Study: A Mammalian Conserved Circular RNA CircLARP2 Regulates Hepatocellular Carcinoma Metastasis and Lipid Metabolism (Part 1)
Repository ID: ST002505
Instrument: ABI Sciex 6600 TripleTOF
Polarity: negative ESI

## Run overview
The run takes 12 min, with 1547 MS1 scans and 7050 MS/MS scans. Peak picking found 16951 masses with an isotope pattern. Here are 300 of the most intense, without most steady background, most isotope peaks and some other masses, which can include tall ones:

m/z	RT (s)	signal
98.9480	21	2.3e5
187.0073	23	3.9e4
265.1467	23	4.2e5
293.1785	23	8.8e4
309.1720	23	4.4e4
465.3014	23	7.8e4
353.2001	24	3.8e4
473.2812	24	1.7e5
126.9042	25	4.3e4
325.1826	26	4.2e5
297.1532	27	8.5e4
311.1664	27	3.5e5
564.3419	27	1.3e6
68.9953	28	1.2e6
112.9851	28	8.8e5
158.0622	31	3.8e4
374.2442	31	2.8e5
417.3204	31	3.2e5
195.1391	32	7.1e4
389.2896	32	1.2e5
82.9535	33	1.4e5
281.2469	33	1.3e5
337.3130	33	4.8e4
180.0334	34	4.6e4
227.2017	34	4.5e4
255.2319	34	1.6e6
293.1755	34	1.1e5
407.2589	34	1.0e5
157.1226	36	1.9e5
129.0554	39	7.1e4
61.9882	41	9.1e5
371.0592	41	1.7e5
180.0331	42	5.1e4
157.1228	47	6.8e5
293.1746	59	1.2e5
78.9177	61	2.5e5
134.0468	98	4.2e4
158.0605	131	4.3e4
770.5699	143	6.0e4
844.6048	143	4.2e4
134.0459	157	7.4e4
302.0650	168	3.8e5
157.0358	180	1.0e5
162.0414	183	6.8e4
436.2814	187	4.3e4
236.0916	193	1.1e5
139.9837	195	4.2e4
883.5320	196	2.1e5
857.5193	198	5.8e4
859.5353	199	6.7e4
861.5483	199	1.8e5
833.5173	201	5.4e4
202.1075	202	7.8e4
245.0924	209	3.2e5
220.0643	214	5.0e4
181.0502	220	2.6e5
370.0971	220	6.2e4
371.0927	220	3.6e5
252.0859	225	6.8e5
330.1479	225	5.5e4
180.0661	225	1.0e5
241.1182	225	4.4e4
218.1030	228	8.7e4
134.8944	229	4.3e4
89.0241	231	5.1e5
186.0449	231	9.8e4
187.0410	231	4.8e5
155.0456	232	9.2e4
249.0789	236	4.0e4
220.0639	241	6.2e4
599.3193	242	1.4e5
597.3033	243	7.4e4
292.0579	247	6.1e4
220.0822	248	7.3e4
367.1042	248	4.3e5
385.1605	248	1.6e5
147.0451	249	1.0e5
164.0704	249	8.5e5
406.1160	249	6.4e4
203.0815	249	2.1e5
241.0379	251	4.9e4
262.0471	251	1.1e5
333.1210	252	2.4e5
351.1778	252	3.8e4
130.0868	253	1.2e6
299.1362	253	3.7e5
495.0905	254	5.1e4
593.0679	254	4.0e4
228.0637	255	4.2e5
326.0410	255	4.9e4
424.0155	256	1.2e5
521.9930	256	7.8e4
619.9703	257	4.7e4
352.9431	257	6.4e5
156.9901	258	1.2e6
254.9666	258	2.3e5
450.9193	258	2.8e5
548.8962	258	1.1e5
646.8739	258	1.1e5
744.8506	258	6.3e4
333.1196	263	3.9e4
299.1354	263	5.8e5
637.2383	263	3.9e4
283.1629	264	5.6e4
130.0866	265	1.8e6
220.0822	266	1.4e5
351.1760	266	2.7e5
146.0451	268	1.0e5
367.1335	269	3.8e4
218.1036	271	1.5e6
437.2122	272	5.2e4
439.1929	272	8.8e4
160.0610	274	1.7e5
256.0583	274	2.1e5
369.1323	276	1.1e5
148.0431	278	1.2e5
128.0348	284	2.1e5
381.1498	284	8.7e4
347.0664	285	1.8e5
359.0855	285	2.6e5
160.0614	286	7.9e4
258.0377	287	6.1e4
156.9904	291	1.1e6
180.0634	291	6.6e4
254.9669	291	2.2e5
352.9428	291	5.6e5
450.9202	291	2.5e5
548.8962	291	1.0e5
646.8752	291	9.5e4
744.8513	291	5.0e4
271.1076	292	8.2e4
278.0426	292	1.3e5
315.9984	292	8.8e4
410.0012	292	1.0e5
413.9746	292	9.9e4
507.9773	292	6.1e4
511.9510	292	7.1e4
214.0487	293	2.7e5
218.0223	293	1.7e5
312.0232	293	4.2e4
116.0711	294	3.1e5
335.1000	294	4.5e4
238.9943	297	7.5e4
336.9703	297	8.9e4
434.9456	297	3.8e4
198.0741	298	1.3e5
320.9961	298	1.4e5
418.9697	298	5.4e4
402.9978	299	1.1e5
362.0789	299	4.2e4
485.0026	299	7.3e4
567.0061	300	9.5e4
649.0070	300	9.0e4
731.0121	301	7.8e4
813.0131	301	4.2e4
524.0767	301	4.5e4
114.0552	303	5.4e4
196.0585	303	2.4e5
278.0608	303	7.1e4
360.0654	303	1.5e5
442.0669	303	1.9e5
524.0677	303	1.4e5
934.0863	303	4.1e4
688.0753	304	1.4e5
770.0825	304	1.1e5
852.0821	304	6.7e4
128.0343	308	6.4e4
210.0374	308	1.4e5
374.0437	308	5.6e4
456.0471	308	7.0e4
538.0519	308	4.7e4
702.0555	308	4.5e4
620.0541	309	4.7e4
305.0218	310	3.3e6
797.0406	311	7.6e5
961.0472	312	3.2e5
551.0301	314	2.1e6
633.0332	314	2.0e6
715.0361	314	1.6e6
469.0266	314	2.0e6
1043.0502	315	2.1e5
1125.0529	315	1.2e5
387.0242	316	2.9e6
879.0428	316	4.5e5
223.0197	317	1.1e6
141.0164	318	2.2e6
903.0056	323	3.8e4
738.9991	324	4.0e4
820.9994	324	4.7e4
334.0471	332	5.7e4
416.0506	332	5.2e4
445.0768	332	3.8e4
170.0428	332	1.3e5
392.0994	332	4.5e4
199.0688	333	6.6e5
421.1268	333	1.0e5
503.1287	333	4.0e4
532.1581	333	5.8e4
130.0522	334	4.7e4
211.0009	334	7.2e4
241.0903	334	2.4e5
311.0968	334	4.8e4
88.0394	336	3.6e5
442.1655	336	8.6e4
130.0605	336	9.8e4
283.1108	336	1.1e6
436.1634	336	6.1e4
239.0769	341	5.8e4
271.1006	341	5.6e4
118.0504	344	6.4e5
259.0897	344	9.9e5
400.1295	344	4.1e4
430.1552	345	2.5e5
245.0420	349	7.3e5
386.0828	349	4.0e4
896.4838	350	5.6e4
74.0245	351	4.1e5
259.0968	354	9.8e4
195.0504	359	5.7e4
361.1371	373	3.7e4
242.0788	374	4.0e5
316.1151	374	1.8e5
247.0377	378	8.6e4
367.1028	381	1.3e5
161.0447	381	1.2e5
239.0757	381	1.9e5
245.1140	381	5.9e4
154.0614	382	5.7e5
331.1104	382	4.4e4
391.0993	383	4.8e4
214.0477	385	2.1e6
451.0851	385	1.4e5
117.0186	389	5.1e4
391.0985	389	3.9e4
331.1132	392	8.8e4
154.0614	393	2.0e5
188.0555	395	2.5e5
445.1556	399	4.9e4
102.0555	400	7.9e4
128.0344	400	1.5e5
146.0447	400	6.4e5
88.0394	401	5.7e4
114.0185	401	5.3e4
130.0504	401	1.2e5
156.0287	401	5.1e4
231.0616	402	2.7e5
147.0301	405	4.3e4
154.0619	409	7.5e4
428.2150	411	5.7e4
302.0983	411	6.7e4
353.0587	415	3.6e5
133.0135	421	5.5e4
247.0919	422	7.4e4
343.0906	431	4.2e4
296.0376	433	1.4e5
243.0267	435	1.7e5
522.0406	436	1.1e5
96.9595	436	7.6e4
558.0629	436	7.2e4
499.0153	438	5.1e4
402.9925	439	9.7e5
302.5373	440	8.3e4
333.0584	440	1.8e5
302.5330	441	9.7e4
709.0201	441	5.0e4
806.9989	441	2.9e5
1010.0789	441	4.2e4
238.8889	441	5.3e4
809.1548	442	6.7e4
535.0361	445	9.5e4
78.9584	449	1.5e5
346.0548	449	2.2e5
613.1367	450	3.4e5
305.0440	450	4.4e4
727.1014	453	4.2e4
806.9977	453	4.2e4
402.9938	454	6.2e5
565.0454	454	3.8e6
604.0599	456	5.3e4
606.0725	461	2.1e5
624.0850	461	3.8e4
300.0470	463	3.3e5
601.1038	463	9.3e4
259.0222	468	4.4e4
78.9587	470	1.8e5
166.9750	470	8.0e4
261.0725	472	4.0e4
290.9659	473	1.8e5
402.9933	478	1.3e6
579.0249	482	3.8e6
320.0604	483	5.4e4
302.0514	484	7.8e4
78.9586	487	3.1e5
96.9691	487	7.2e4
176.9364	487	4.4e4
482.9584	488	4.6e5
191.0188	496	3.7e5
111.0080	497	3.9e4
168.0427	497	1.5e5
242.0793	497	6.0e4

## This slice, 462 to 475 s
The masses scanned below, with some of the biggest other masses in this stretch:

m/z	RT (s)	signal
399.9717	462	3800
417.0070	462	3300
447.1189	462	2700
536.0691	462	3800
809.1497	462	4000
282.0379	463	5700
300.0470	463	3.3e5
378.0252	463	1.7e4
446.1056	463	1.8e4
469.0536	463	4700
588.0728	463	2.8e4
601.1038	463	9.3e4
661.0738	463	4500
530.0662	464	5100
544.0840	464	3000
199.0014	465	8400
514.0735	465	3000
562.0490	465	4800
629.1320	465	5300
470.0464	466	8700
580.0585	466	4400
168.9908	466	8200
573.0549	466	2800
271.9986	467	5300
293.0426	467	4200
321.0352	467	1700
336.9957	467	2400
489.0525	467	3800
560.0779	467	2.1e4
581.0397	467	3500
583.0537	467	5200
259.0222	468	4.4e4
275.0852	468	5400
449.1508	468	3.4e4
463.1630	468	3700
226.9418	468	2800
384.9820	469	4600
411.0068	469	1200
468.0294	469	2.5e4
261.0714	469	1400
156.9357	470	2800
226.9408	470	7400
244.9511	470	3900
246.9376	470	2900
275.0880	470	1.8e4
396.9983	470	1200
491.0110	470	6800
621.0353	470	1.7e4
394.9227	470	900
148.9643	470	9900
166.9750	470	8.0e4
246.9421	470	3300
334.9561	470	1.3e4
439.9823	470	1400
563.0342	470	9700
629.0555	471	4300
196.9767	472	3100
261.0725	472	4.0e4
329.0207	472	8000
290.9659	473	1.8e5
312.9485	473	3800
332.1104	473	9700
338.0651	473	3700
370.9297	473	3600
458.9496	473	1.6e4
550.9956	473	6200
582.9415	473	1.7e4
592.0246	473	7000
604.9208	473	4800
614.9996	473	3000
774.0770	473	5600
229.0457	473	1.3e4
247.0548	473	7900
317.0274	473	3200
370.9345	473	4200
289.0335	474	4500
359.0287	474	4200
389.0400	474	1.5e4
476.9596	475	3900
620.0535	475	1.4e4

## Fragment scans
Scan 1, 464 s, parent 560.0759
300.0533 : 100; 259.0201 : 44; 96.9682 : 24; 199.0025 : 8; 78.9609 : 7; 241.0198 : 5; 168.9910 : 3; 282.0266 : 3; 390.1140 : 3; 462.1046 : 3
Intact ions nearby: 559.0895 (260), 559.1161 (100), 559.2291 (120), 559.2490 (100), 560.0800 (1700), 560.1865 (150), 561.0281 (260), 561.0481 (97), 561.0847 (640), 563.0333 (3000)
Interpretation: No annotation.

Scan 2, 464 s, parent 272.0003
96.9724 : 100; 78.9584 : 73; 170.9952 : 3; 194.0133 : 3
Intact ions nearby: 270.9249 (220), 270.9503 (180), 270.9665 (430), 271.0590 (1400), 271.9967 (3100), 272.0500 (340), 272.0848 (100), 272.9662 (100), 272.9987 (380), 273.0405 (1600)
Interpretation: Ion formula probably C6H11NO7PS-. Confidence 0.56.
Assigned peaks:
- m/z 78.9584 O3P- (C6H11NO4S lost)

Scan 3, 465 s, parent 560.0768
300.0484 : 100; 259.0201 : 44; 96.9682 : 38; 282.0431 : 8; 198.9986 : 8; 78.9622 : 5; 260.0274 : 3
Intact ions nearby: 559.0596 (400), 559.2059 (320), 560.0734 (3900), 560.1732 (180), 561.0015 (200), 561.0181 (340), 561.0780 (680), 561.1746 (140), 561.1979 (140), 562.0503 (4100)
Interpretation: Tentative formulas, best first: C16H23N3O17P-, score 0.19.

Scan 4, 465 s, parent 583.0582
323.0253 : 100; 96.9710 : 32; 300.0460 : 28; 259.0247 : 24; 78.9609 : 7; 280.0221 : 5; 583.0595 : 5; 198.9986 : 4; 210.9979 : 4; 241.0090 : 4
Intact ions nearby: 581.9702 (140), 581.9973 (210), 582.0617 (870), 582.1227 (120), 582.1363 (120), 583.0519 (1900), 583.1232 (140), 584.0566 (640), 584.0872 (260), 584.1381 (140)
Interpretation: Ion formula probably C15H25N2O18P2-. This ion alone may not settle the call. Confidence 0.52.
Assigned peaks:
- m/z 96.9710 H2O4P-
- m/z 280.0221 C8H11NO8P-
- m/z 583.0595 precursor

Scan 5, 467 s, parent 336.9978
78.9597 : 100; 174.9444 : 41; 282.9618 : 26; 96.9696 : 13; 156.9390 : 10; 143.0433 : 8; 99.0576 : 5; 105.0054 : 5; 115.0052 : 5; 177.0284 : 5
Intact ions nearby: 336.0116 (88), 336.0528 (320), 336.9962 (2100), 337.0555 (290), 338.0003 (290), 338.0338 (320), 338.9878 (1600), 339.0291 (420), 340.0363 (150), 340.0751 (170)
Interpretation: Likely inorganic or metal-containing ion. Confidence 0.80.

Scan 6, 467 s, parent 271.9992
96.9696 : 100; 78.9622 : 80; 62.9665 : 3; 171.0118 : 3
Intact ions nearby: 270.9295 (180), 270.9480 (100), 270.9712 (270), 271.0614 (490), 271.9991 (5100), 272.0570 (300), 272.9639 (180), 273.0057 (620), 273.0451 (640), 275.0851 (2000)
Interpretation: Likely inorganic or metal-containing ion. Confidence 0.80.

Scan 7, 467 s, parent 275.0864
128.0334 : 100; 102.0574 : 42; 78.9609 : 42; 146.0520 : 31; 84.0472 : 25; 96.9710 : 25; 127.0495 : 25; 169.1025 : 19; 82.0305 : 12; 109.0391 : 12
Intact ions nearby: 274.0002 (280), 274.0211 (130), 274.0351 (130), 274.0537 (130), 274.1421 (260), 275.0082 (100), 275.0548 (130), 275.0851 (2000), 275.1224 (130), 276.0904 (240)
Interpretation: C10H15N2O7-; most likely C10H16N2O7 as [M-H]-. No structure assigned.

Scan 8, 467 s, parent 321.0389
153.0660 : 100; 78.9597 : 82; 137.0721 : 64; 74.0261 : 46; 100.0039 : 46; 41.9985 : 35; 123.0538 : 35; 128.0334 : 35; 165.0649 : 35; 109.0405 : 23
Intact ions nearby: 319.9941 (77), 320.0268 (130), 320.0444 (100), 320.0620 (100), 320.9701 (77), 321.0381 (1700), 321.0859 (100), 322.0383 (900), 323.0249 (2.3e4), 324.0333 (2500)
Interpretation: By mass alone: 100.0039 C3H2NO3-, 74.0261 C2H4NO2-.

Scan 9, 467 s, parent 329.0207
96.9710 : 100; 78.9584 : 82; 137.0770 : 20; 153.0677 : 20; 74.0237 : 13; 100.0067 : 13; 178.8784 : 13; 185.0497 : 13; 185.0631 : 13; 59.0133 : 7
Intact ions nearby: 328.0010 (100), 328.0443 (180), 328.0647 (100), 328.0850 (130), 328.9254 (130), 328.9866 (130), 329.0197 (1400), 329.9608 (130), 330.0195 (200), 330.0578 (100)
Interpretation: C8H14N2O8PS-; most likely C8H15N2O8PS as [M-H]-. No structure assigned. Confidence 0.84.
Assigned peaks:
- m/z 59.0133 C2H3O2-
- m/z 74.0237 C2H4NO2-
- m/z 78.9584 O3P-
- m/z 96.9710 H2O4P-
Candidates for C8H15N2O8PS [M-H]-, with the chance of each:
- O=C(O)CNC(=O)C(CS)NC(=O)CCOP(=O)(O)O (in silico) 16%
- other 84%

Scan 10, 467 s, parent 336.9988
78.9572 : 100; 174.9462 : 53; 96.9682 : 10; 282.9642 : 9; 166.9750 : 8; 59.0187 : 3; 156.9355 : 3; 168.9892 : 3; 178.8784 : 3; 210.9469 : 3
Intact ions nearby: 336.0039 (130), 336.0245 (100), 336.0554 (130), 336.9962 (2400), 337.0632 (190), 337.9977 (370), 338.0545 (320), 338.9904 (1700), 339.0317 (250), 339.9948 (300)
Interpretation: Likely inorganic or metal-containing ion. Confidence 0.80.

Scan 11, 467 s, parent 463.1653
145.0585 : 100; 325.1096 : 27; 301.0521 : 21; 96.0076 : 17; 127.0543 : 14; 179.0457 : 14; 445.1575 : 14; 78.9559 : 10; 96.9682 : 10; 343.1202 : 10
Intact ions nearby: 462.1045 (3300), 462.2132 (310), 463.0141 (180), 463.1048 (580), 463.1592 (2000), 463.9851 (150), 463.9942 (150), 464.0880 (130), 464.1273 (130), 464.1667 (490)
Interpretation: Ion formula probably C17H27N4O11-. This scan alone may not settle the call.

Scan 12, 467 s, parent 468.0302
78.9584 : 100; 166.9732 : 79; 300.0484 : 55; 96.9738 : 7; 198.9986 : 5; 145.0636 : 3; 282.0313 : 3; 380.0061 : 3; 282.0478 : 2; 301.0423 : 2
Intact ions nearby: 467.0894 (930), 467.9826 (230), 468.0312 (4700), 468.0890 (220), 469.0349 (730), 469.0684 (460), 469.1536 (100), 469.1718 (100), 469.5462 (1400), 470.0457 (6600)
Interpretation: Likely inorganic or metal-containing ion. Confidence 0.80.

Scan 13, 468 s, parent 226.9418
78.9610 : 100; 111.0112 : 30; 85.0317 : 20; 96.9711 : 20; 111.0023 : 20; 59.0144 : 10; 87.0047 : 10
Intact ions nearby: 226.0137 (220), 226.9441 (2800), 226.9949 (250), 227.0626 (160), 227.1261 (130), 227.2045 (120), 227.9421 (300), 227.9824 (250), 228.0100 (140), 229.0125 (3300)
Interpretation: Likely inorganic or metal-containing ion. This scan alone may not settle the call. Confidence 0.78.

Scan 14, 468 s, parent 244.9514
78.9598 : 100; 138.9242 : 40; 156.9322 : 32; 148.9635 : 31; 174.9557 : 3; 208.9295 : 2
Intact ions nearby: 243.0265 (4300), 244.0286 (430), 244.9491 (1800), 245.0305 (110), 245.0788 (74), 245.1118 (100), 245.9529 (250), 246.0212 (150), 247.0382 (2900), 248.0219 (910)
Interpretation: Likely inorganic or metal-containing ion. Confidence 0.80.

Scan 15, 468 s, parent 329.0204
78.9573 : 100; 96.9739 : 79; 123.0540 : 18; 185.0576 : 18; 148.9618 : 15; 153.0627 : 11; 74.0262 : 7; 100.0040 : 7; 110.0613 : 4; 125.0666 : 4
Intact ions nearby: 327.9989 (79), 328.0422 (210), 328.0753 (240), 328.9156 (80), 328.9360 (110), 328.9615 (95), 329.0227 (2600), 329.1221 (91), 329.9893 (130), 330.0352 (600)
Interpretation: C8H14N2O8PS-; most likely C8H15N2O8PS as [M-H]-. No structure assigned. Confidence 0.86.
Assigned peaks:
- m/z 96.9739 C4HOS-
- m/z 100.0040 C3H2NO3-
Candidates for C8H15N2O8PS [M-H]-, with the chance of each:
- O=C(O)CNC(=O)C(CS)NC(=O)CCOP(=O)(O)O (in silico) 16%
- other 84%

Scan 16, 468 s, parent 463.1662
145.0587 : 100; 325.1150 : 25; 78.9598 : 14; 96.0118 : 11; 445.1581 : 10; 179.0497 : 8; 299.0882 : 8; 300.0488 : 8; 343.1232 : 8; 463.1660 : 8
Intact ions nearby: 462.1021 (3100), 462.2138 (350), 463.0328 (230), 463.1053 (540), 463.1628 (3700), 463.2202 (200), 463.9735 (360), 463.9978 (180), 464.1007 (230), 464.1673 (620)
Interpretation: Composition C17H27N4O11-; not identified further. This scan alone may not settle the call.

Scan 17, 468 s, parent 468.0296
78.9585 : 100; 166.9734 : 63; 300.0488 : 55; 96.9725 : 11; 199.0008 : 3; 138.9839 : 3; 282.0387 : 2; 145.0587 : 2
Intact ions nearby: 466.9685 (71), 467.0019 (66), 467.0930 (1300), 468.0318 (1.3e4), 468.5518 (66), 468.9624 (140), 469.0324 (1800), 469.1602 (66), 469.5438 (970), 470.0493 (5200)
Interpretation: Likely inorganic or metal-containing ion. Confidence 0.80.

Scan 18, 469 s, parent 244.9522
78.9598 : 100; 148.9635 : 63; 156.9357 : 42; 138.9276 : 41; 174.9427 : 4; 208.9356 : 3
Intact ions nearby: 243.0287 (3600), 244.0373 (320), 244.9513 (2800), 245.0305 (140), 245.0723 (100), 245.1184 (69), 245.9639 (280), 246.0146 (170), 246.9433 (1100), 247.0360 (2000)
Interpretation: Likely inorganic or metal-containing ion. Confidence 0.80.

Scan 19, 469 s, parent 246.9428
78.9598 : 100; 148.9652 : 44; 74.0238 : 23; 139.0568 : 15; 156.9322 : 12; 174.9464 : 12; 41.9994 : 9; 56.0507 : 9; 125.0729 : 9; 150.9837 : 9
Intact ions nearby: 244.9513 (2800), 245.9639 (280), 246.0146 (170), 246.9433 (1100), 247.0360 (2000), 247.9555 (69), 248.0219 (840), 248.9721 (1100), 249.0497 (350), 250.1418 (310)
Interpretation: Losses from the precursor: H3PO4 to 148.9652. The spectrum may be mixed.

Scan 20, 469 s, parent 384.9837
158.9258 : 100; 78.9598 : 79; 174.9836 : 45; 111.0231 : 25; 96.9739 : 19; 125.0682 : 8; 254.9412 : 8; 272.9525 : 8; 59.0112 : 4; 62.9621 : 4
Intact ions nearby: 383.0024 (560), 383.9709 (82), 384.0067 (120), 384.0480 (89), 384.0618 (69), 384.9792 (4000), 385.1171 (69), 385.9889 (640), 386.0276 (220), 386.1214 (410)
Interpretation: C9H11N2O11P2-; most likely C9H12N2O11P2 as [M-H]-. No structure assigned. Confidence 0.89.
Assigned peaks:
- m/z 78.9598 O3P-

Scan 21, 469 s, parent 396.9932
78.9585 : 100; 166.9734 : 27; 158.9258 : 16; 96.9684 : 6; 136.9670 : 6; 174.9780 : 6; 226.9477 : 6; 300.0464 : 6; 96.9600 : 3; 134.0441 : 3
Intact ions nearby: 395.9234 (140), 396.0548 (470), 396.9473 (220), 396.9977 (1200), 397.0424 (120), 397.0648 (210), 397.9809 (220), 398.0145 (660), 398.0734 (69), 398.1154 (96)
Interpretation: Likely inorganic or metal-containing ion. Confidence 0.80.

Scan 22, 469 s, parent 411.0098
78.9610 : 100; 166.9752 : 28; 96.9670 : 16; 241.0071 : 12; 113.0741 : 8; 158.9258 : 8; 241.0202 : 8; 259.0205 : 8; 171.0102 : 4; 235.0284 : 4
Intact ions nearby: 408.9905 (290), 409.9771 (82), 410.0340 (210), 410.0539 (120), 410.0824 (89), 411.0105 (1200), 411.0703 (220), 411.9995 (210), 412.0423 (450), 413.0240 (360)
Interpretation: Likely inorganic or metal-containing ion. Confidence 0.80.

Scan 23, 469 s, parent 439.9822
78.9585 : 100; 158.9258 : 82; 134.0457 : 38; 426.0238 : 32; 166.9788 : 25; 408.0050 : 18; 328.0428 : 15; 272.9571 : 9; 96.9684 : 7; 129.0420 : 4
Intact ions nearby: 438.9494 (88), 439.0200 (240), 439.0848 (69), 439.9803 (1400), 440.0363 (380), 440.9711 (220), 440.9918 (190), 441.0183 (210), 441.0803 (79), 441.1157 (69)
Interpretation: Likely inorganic or metal-containing ion. This scan alone may not settle the call. Confidence 0.75.

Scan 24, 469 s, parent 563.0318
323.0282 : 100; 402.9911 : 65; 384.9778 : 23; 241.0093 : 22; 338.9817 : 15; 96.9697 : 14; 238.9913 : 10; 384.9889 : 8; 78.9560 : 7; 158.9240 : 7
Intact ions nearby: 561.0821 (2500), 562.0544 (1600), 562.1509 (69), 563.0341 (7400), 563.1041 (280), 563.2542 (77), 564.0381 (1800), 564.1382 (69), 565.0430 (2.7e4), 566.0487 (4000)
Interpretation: [M-H]- of C15H22N2O17P2, probably O=C1C(O)C(CO)OC(OP(=O)(O)OP(=O)(O)OCC2OC(n3ccc(=O)[nH]c3=O)C(O)C2O)C1O. Confidence 0.70.
Assigned peaks:
- m/z 96.9697 H2O4P- dihydrogen phosphate
Candidates for C15H22N2O17P2 [M-H]-, with the chance of each:
- O=C1C(O)C(CO)OC(OP(=O)(O)OP(=O)(O)OCC2OC(n3ccc(=O)[nH]c3=O)C(O)C2O)C1O 70%
- other 30%

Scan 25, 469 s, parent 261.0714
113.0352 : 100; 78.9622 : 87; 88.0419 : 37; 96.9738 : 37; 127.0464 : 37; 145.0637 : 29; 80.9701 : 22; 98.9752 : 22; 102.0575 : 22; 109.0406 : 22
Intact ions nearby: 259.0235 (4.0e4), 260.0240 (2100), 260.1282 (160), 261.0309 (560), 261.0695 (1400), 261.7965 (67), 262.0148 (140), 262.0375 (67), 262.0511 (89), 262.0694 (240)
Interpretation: Composition C9H13N2O7-; not identified further. This scan alone may not settle the call. Some main peaks are unassigned, so the spectrum may be mixed.

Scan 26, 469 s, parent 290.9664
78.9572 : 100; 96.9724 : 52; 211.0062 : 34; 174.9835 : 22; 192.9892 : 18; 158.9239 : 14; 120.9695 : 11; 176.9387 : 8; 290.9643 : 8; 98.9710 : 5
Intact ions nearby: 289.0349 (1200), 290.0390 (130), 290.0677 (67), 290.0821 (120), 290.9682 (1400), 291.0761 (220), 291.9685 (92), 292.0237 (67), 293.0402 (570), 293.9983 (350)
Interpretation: C5H9O10P2-; most likely C5H10O10P2 as [M-H]-. No structure assigned. Some main peaks are unassigned, so the spectrum may be mixed.

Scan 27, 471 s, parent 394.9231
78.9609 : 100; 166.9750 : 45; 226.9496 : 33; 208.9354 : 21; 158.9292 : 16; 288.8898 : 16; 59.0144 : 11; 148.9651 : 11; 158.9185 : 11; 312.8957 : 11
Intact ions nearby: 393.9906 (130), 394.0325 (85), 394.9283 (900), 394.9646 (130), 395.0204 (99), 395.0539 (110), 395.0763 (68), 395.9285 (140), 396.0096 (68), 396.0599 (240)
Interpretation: Likely inorganic or metal-containing ion. Confidence 0.65.

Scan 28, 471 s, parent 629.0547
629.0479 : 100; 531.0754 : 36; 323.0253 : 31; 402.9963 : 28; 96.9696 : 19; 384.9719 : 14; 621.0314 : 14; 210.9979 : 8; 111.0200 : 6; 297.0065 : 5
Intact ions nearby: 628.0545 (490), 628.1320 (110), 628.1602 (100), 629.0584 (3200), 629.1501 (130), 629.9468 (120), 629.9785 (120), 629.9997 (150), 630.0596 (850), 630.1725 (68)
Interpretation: [M-H]- of C18H24N4O17P2; a weak lead is O=c1ccn(C2OC(COP(=O)(O)OC3C(OP(=O)(O)O)C(CO)OC3n3ccc(=O)[nH]c3=O)C(O)C2O)c(=O)[nH]1 or something close to it. Confidence 0.52.
Assigned peaks:
- m/z 96.9696 H2O4P-
- m/z 111.0200 C4H3N2O2-
- m/z 531.0754 C18H20N4O13P- (H3PO4 lost)
- m/z 629.0479 precursor

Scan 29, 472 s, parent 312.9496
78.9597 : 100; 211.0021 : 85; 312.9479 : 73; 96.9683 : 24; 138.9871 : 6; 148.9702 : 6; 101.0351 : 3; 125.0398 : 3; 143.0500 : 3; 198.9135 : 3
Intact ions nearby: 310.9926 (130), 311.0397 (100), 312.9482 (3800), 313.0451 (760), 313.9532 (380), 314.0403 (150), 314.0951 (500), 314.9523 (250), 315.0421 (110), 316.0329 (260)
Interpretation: Appears at about the same time as scan 26, and the two masses fit one molecule, C5H10O10P2, as [M-H]- there and [M+Na-2H]- here. So this ion is probably C5H8NaO10P2-.
Assigned peaks:
- m/z 78.9597 O3P-
- m/z 96.9683 H2O4P-
- m/z 211.0021 C5H8O7P- (NaO3P lost)
- m/z 312.9479 precursor

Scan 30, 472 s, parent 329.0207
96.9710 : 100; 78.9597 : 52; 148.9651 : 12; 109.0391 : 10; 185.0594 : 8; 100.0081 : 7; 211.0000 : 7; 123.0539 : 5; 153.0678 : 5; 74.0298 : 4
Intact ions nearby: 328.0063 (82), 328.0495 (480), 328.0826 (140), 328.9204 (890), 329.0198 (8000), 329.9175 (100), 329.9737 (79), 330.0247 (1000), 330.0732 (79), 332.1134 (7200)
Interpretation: C8H14N2O8PS-; most likely C8H15N2O8PS as [M-H]-. No structure assigned. Confidence 0.87.
Assigned peaks:
- m/z 78.9597 O3P-
- m/z 96.9710 H2O4P-
Candidates for C8H15N2O8PS [M-H]-, with the chance of each:
- O=C(O)CNC(=O)C(CS)NC(=O)CCOP(=O)(O)O (in silico) 16%
- other 84%

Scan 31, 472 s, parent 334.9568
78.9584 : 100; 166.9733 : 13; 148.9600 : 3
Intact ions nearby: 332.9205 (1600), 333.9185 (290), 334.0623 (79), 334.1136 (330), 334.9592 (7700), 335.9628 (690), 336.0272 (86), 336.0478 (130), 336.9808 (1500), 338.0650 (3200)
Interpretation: Ion formula probably C6H9O12P2-. Confidence 0.86.
Assigned peaks:
- m/z 78.9584 O3P-
Candidates for C3H5O6P [2M-H]-, with the chance of each:
- Phosphoenolpyruvate, C=C(OP(=O)(O)O)C(=O)O 28%
- O=P12OC(CO)C(O)(O1)O2 5%
- (1-hydroxy-3-oxoprop-1-en-2-yl) dihydrogen phosphate, O=CC(=CO)OP(=O)(O)O 4%
- CC1(O)OP2(=O)OC1(O)O2 3%
- other 60%

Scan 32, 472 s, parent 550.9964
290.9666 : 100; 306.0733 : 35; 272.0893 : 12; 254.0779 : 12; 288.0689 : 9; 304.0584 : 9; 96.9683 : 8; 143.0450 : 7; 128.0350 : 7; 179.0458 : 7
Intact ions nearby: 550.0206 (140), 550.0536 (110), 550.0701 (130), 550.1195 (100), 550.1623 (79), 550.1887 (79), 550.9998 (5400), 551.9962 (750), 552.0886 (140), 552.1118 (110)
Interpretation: C11H22O19P3-; most likely C11H23O19P3 as [M-H]-. No structure assigned. Confidence 0.88.
Assigned peaks:
- m/z 96.9683 H2O4P-
- m/z 290.9666 C5H9O10P2-
Candidates for C11H23O19P3 [M-H]-, with the chance of each:
- O=P(O)(O)OC1OC(COP(=O)(O)OP(=O)(O)OC2OC(CO)C(O)C(O)C2O)C(O)C1O (in silico) 4%
- O=P(O)(O)OC1C(O)C(O)C(O)C(O)C1OP(=O)(O)OC1C(O)C(O)C(O)C1OP(=O)(O)O (in silico) 3%
- O=P(O)(O)OC1C(O)C(O)C(O)C(OP(=O)(O)OC2C(O)C(O)C(O)C2OP(=O)(O)O)C1O (in silico) 3%
- other 90%

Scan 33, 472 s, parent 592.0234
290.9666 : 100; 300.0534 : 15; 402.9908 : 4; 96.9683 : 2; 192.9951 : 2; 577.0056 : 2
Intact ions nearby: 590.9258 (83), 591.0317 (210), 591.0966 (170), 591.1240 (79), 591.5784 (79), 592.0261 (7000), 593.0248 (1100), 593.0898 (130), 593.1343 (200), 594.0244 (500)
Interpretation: Likely inorganic or metal-containing ion. Confidence 0.80.

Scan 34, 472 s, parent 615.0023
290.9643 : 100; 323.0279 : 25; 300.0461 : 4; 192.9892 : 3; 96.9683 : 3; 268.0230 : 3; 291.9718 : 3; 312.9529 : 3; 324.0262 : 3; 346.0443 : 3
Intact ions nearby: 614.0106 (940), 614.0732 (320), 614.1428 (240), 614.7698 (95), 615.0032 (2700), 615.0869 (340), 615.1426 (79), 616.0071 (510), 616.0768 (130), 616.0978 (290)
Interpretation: Ion formula probably C14H22N2O19P3-. Confidence 0.89.
Assigned peaks:
- m/z 300.0461 C8H15NO9P-

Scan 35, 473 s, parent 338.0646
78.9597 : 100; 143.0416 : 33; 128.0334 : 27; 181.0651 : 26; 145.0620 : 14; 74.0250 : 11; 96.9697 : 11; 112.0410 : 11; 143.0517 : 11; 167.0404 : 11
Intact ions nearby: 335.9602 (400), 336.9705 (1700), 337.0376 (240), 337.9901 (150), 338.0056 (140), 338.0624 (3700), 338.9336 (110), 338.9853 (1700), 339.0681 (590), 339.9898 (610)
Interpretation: Ion formula probably C10H16N3O8S-. This scan alone may not settle the call.

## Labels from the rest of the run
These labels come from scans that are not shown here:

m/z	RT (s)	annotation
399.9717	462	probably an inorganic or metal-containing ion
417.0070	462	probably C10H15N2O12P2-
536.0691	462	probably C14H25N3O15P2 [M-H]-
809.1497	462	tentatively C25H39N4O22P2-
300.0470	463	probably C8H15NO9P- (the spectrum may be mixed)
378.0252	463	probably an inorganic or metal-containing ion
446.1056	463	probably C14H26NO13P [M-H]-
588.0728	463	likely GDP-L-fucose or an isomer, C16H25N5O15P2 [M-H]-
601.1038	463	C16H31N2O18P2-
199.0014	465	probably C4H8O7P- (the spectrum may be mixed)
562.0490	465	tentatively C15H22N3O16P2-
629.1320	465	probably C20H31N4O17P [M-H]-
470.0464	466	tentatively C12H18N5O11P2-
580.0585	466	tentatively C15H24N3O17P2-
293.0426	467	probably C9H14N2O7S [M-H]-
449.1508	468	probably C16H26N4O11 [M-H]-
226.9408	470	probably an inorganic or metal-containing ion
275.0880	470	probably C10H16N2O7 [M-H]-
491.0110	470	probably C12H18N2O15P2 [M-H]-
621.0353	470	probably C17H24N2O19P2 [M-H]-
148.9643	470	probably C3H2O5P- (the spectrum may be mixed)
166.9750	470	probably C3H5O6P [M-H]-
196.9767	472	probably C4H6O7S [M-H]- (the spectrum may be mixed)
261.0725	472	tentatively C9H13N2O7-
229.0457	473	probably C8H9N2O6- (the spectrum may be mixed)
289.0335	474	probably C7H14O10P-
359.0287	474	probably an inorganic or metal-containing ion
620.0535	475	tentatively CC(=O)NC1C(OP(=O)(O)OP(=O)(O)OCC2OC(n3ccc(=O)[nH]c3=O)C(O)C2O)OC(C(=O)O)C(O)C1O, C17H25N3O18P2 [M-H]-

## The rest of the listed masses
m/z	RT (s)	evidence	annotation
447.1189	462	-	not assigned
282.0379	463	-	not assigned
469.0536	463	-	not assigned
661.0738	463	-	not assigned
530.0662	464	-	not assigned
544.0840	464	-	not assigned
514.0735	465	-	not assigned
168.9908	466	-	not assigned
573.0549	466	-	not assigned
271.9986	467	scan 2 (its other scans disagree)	tentatively C6H11NO7PS-
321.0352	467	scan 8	not assigned
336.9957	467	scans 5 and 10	probably an inorganic or metal-containing ion
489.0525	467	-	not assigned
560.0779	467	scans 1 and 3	not assigned
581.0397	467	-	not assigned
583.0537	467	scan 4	tentatively C15H25N2O18P2-
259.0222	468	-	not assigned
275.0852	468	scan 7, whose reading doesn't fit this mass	not assigned
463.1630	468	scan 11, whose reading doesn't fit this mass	not assigned
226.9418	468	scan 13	probably an inorganic or metal-containing ion
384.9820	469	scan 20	probably C9H12N2O11P2 [M-H]-
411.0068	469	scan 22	probably an inorganic or metal-containing ion
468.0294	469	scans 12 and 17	probably an inorganic or metal-containing ion
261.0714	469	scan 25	probably C9H13N2O7- (the spectrum may be mixed)
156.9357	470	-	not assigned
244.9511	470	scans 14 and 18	probably an inorganic or metal-containing ion
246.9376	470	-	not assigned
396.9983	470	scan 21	probably an inorganic or metal-containing ion
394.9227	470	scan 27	probably an inorganic or metal-containing ion
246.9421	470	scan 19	not assigned
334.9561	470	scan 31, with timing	probably [2M-H]- of the molecule that gives 166.9750 (C3H5O6P)
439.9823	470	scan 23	probably an inorganic or metal-containing ion
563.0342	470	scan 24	likely O=C1C(O)C(CO)OC(OP(=O)(O)OP(=O)(O)OCC2OC(n3ccc(=O)[nH]c3=O)C(O)C2O)C1O, C15H22N2O17P2 [M-H]-
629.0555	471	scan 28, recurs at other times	tentatively O=c1ccn(C2OC(COP(=O)(O)OC3C(OP(=O)(O)O)C(CO)OC3n3ccc(=O)[nH]c3=O)C(O)C2O)c(=O)[nH]1 or an isomer, C18H24N4O17P2 [M-H]- (perhaps background, or a peak's tail)
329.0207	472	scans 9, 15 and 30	probably C8H15N2O8PS [M-H]-
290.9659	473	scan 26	probably C5H10O10P2 [M-H]- (the spectrum may be mixed)
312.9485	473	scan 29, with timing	probably [M+Na-2H]- of the molecule that gives 290.9659 (C5H10O10P2)
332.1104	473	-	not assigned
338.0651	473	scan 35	tentatively C10H16N3O8S-
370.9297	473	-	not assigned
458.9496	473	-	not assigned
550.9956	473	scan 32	probably C11H23O19P3 [M-H]-
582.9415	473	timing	probably [2M-H]- of the molecule that gives 290.9659 (C5H10O10P2)
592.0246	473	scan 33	probably an inorganic or metal-containing ion
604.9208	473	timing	probably [2M+Na-2H]- of the molecule that gives 290.9659 (C5H10O10P2)
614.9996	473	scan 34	tentatively C14H22N2O19P3-
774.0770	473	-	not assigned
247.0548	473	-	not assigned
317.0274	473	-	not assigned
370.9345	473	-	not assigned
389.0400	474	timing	probably [M+CH3COO]- of the molecule that gives 329.0207 (C8H15N2O8PS)
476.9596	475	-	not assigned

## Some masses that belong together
- At 470 s, 2 masses probably come from one molecule, C3H5O6P: 166.9750 [M-H]- and 334.9561 [2M-H]-.
- At 472 s, 2 masses probably come from one molecule, C8H15N2O8PS: 329.0207 [M-H]- and 389.0400 [M+CH3COO]-.
- At 473 s, 4 masses probably come from one molecule, C5H10O10P2: 290.9659 [M-H]-, 312.9485 [M+Na-2H]-, 582.9415 [2M-H]- and 604.9208 [2M+Na-2H]-.